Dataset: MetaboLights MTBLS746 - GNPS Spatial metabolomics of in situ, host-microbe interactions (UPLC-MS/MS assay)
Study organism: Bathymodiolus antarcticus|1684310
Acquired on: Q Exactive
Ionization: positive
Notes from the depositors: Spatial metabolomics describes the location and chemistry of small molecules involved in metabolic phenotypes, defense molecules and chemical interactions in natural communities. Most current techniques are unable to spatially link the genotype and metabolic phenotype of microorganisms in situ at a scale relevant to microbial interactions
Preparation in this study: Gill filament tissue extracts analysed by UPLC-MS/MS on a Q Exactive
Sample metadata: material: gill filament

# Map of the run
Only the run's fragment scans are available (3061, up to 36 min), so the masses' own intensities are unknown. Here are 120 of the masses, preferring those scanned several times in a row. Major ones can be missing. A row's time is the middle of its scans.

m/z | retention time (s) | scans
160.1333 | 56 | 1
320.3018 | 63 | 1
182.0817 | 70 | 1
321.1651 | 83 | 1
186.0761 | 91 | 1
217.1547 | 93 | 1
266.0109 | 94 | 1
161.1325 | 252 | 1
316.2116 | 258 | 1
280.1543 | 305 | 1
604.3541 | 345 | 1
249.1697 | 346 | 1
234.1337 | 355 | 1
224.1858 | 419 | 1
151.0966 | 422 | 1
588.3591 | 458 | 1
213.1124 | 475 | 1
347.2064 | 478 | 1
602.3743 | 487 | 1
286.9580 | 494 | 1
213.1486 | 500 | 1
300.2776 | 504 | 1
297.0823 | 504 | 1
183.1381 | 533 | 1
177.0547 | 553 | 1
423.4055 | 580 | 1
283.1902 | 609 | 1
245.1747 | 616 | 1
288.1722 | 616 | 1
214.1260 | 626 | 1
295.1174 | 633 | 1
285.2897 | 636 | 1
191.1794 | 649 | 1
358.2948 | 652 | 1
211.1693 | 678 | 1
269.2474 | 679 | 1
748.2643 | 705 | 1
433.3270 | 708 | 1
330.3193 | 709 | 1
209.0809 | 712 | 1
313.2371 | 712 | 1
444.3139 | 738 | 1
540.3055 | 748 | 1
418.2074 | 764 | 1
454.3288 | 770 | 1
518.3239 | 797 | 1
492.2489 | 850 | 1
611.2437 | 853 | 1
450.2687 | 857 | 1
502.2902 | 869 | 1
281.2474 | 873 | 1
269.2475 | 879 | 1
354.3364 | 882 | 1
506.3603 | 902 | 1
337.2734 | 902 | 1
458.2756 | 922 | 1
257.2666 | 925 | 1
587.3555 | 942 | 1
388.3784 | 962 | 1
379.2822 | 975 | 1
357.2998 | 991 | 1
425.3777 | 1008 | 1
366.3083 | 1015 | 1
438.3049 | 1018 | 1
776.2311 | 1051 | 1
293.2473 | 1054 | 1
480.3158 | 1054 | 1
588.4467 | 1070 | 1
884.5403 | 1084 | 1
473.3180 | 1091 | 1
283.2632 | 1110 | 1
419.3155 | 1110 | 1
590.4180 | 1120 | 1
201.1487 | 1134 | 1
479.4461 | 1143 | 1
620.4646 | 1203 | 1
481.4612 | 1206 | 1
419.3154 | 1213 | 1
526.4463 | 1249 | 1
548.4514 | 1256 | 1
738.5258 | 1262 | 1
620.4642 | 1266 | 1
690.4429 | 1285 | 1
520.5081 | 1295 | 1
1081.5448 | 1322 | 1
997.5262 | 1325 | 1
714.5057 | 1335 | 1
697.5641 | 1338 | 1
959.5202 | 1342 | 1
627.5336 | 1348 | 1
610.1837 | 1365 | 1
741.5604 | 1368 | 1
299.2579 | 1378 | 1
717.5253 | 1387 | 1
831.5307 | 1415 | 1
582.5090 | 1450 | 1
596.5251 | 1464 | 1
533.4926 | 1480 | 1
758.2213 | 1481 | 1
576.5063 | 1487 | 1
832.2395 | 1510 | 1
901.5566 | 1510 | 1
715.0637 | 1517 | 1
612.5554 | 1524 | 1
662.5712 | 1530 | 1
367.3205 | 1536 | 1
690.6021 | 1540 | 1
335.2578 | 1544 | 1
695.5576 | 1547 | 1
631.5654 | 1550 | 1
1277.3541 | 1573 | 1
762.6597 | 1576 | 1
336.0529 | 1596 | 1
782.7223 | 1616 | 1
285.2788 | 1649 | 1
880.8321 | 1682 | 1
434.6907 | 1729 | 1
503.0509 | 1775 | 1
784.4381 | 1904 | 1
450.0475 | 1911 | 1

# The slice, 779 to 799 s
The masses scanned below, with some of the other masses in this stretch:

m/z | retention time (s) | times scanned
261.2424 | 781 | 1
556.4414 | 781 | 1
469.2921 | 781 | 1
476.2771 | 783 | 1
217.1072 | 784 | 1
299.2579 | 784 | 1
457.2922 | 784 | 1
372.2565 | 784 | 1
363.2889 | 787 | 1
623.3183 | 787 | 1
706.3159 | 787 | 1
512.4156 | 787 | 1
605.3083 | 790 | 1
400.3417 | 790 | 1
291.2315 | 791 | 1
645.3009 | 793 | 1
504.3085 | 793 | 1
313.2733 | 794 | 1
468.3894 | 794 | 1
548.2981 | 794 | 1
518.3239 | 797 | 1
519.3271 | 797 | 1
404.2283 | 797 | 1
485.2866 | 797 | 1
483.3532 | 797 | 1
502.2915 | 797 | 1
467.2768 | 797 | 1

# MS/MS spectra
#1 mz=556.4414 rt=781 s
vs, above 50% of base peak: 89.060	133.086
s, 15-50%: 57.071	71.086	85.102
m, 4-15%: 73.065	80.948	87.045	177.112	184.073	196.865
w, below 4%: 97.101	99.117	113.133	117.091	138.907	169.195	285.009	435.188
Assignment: Peaks explained: 133.086 C6H13O3+, 89.060 C4H9O2+, 85.102 C6H13+. Likely formula C28H58O9 ([M+NH4]+, ion C28H62NO9+). Likely class: Organooxygen compounds.
Chance of each structure for C28H58O9 [M+NH4]+:
- Octaethylene glycol monododecyl ether, CCCCCCCCCCCCOCCOCCOCCOCCOCCOCCOCCOCCO (0.57)
- other (0.43)

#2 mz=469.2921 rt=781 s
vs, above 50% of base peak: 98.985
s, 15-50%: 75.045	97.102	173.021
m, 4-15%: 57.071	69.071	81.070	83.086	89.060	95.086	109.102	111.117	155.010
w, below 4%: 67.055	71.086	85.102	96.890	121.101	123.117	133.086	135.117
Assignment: Peaks explained: 173.021 C3H10O6P+, 98.985 H4O4P+, 75.045 C3H7O2+. A weak lead: LPG O-16:1, C22H45O8P, [M+H]+.

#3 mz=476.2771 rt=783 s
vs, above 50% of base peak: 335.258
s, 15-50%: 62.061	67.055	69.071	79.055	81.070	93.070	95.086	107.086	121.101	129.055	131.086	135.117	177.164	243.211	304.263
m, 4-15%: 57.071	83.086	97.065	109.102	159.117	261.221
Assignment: Fragments: 177.164 C13H21+, 93.070 C7H9+, 62.061 C2H8NO+. [M+H]+ of LPE 18:3, C23H42NO7P (rule-based lipid annotation).

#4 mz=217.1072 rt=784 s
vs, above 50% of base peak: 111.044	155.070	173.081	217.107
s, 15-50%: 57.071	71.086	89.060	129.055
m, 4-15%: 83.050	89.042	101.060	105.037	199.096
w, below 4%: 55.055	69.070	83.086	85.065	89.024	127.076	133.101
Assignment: Peaks explained: 173.081 C8H13O4+, 155.070 C8H11O3+, 111.044 C6H7O2+. The ion is C10H17O5+.

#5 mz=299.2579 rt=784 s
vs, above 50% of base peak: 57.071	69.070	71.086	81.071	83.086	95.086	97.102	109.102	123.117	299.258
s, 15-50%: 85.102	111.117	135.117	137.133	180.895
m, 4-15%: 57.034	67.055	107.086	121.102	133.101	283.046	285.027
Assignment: Fragment formulas: 109.102 C8H13+, 95.086 C7H11+. The ion is C18H35O3+.

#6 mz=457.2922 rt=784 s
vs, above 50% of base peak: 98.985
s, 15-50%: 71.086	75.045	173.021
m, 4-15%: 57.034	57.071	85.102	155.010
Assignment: Assigned ions: 173.021 C3H10O6P+, 98.985 H4O4P+, 85.102 C6H13+, 75.045 C3H7O2+, 71.086 C5H11+, 57.071 C4H9+. Likely the lipid LPG O-15:0 (C21H45O8P, [M+H]+).

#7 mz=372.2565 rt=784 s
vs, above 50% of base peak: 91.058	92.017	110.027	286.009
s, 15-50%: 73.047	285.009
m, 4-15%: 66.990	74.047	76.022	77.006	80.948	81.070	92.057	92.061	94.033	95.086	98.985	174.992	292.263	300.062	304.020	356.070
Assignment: Fragment formulas: 110.027 C2H8NO2S+, 91.058 C4H11S+. Best ion formula, uncertain: C20H38NO3S+.

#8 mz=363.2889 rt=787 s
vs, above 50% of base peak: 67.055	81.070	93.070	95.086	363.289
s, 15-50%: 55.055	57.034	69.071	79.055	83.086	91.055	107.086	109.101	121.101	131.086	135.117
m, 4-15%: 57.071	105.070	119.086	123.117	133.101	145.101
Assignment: Peaks explained: 109.101 C8H13+, 107.086 C8H11+, 95.086 C7H11+, 93.070 C7H9+, 81.070 C6H9+, 67.055 C5H7+. The ion is C23H39O3+.

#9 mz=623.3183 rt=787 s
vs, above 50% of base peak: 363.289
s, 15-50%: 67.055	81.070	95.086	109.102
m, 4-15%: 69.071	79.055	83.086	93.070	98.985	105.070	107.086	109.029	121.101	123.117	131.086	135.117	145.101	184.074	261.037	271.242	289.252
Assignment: Fragments: 109.102 C8H13+, 98.985 H4O4P+, 95.086 C7H11+, 93.070 C7H9+, 81.070 C6H9+, 67.055 C5H7+. The ion is C29H52O12P+. Likely class: Glycerophospholipids.

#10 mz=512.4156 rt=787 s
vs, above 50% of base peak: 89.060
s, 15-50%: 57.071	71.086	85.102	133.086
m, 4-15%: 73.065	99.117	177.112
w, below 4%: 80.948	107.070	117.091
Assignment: Assigned ions: 133.086 C6H13O3+, 89.060 C4H9O2+, 85.102 C6H13+, 71.086 C5H11+. Tentatively Dodecylheptaglycol, CCCCCCCCCCCCOCCOCCOCCOCCOCCOCCOCCO or a related isomer (C26H54O8, [M+NH4]+). Likely class: Organooxygen compounds.
Chance of each structure for C26H54O8 [M+NH4]+:
- Dodecylheptaglycol, CCCCCCCCCCCCOCCOCCOCCOCCOCCOCCOCCO (0.33)
- other (0.67)

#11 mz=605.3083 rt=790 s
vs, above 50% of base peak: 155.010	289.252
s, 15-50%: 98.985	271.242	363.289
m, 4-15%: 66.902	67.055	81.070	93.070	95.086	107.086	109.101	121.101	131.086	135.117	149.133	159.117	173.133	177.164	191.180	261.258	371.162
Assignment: Assigned product ions: 155.010 C3H8O5P+, 121.101 C9H13+, 98.985 H4O4P+, 95.086 C7H11+. Best ion formula, uncertain: C29H50O11P+.

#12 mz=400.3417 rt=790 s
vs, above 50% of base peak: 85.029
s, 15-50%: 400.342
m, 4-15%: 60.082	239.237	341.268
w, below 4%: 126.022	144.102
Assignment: Fragment formulas: 239.237 C16H31O+, 85.029 C4H5O2+, 60.082 C3H10N+. The ion is C23H46NO4+. Likely class: Fatty Acyls.

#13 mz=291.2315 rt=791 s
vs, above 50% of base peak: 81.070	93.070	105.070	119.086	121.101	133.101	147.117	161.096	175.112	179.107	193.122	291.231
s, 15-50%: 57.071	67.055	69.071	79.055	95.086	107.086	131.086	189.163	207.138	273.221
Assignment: Assigned ions: 147.117 C11H15+, 133.101 C10H13+, 119.086 C9H11+. The ion is C19H31O2+.

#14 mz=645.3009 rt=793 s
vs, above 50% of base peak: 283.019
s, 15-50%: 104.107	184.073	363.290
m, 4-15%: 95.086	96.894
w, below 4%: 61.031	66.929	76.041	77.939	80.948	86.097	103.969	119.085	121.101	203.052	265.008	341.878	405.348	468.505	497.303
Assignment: Small ions: 104.107 C5H14NO+, 95.086 C7H11+. Often a marker: 104.107 (choline); isomers are possible. Ranked ion formulas (unconfirmed): C33H45N2O11+, score 0.15. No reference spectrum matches.

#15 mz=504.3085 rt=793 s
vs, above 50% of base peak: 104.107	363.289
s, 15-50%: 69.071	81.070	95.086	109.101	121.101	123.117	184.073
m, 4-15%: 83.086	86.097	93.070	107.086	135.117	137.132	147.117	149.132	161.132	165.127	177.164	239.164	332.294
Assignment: Assigned product ions: 104.107 C5H14NO+, 95.086 C7H11+, 81.070 C6H9+, 69.071 C5H9+. The ion is C25H47NO7P+. Likely class: Glycerophospholipids.

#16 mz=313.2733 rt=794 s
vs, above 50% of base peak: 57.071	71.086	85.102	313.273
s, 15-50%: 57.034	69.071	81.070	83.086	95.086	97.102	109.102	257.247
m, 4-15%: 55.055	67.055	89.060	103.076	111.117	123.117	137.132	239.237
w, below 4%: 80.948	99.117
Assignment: Peaks explained: 71.086 C5H11+, 57.071 C4H9+. Lipid MG 16:0 (C19H38O4, [M+H-H2O]+); chains and positions are not fixed.

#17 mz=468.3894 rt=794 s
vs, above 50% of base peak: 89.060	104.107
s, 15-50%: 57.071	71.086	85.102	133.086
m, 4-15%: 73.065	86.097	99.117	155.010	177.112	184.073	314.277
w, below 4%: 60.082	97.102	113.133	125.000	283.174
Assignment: The ion is C24H54NO7+. This scan alone may not settle the call.

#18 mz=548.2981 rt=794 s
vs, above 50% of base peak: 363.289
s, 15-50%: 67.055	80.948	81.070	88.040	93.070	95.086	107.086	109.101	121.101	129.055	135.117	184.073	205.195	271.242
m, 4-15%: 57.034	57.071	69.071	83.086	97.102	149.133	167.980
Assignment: Fragment formulas: 95.086 C7H11+, 81.070 C6H9+. The ion is C26H47NO9P+.

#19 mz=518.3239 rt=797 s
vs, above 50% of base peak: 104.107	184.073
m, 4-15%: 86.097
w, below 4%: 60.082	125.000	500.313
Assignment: Assigned product ions: 184.073 C5H15NO4P+, 104.107 C5H14NO+, 86.097 C5H12N+. Level 3: LPC 18:3 | C26H48NO7P | [M+H]+.

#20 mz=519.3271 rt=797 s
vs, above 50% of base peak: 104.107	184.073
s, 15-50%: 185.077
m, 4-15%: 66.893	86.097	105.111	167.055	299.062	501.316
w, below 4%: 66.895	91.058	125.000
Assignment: Likely the lipid LPC 18:3 (C26H48NO7P, [M+H]+). The selected precursor is its M+1 isotope peak.

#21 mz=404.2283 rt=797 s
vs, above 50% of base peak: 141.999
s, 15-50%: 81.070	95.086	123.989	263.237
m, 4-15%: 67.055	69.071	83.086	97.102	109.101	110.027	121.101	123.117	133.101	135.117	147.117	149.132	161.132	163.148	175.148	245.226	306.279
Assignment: Fragments: 141.999 C2H8NO2S2+, 123.989 C2H6NOS2+, 95.086 C7H11+. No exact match. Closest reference: FA 18:2 amide of taurine ([M+H]+ 388.2516), shifted by +15.9772 (+S -O). Ion C20H38NO3S2+, neutral C20H37NO3S2. Treat the relationship as a lead only.

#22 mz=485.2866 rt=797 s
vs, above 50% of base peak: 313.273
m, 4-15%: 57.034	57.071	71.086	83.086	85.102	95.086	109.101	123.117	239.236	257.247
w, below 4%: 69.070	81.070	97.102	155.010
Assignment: Fragments: 71.086 C5H11+, 57.071 C4H9+. A weak lead: LPG 16:0, C22H45O9P, [M+H]+.

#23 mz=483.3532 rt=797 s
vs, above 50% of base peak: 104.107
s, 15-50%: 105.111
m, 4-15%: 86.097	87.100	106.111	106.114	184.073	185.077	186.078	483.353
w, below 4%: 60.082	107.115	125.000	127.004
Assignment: Small ions: 104.107 C5H14NO+, 86.097 C5H12N+. Often a marker: 104.107 (choline); isomers are possible. Formula: undetermined. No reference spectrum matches.

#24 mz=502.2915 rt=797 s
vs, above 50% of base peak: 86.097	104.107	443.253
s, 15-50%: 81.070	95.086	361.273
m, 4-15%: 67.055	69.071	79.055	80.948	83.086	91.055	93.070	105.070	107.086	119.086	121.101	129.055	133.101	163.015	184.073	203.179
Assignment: Neutral losses: C2H8NO4P to 361.273. Assigned product ions: 104.107 C5H14NO+, 86.097 C5H12N+. Best ion formula, uncertain: C25H45NO7P+.

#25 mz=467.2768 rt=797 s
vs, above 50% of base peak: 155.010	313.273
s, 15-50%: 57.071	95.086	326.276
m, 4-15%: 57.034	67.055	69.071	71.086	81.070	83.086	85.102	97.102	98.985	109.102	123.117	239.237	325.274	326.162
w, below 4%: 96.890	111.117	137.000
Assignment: Appears at about the same time as scan 22, and the two masses fit one molecule, C22H45O9P, as [M+H]+ there and [M+H-H2O]+ here. The ion is then C22H44O8P+.

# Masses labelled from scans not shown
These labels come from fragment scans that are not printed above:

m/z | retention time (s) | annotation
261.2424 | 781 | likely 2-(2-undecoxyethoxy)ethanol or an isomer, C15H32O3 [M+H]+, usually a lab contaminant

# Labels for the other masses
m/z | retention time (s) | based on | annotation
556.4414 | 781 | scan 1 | probably C28H58O9 [M+NH4]+, in a PEG-type series, so probably a contaminant
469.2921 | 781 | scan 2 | tentatively LPG O-16:1, C22H45O8P [M+H]+
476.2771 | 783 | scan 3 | LPE 18:3, C23H42NO7P [M+H]+
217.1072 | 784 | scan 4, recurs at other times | C10H17O5+ (perhaps background, or a peak's tail)
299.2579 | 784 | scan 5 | C18H35O3+
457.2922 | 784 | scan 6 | likely LPG O-15:0, C21H45O8P [M+H]+
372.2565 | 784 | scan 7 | tentatively C20H38NO3S+
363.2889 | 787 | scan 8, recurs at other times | C23H39O3+ (perhaps background, or a peak's tail)
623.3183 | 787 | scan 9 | C29H52O12P+
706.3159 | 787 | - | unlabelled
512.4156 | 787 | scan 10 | tentatively Dodecylheptaglycol or an isomer, C26H54O8 [M+NH4]+, usually a lab contaminant
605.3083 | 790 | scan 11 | tentatively C29H50O11P+
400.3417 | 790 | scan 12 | C23H46NO4+
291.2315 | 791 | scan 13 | C19H31O2+
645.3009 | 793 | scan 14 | unlabelled
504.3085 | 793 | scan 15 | C25H47NO7P+
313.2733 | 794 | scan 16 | MG 16:0, C19H38O4 [M+H-H2O]+
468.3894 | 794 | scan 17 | probably C24H54NO7+, in a PEG-type series, so probably a contaminant
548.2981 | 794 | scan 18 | C26H47NO9P+
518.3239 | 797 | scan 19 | LPC 18:3, C26H48NO7P [M+H]+
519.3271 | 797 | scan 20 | perhaps an isotope peak of C26H49NO7P+
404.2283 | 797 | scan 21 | probably C20H37NO3S2 [M+H]+
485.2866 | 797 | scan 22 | tentatively LPG 16:0, C22H45O9P [M+H]+
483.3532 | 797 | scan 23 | unlabelled
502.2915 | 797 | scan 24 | tentatively C25H45NO7P+
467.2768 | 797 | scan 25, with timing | probably [M+H-H2O]+ of the molecule that gives 485.2866 (tentatively LPG 16:0)

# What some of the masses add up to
- At 797 s, 2 masses probably come from one molecule, tentatively LPG 16:0 (C22H45O9P): 485.2866 [M+H]+ and 467.2768 [M+H-H2O]+.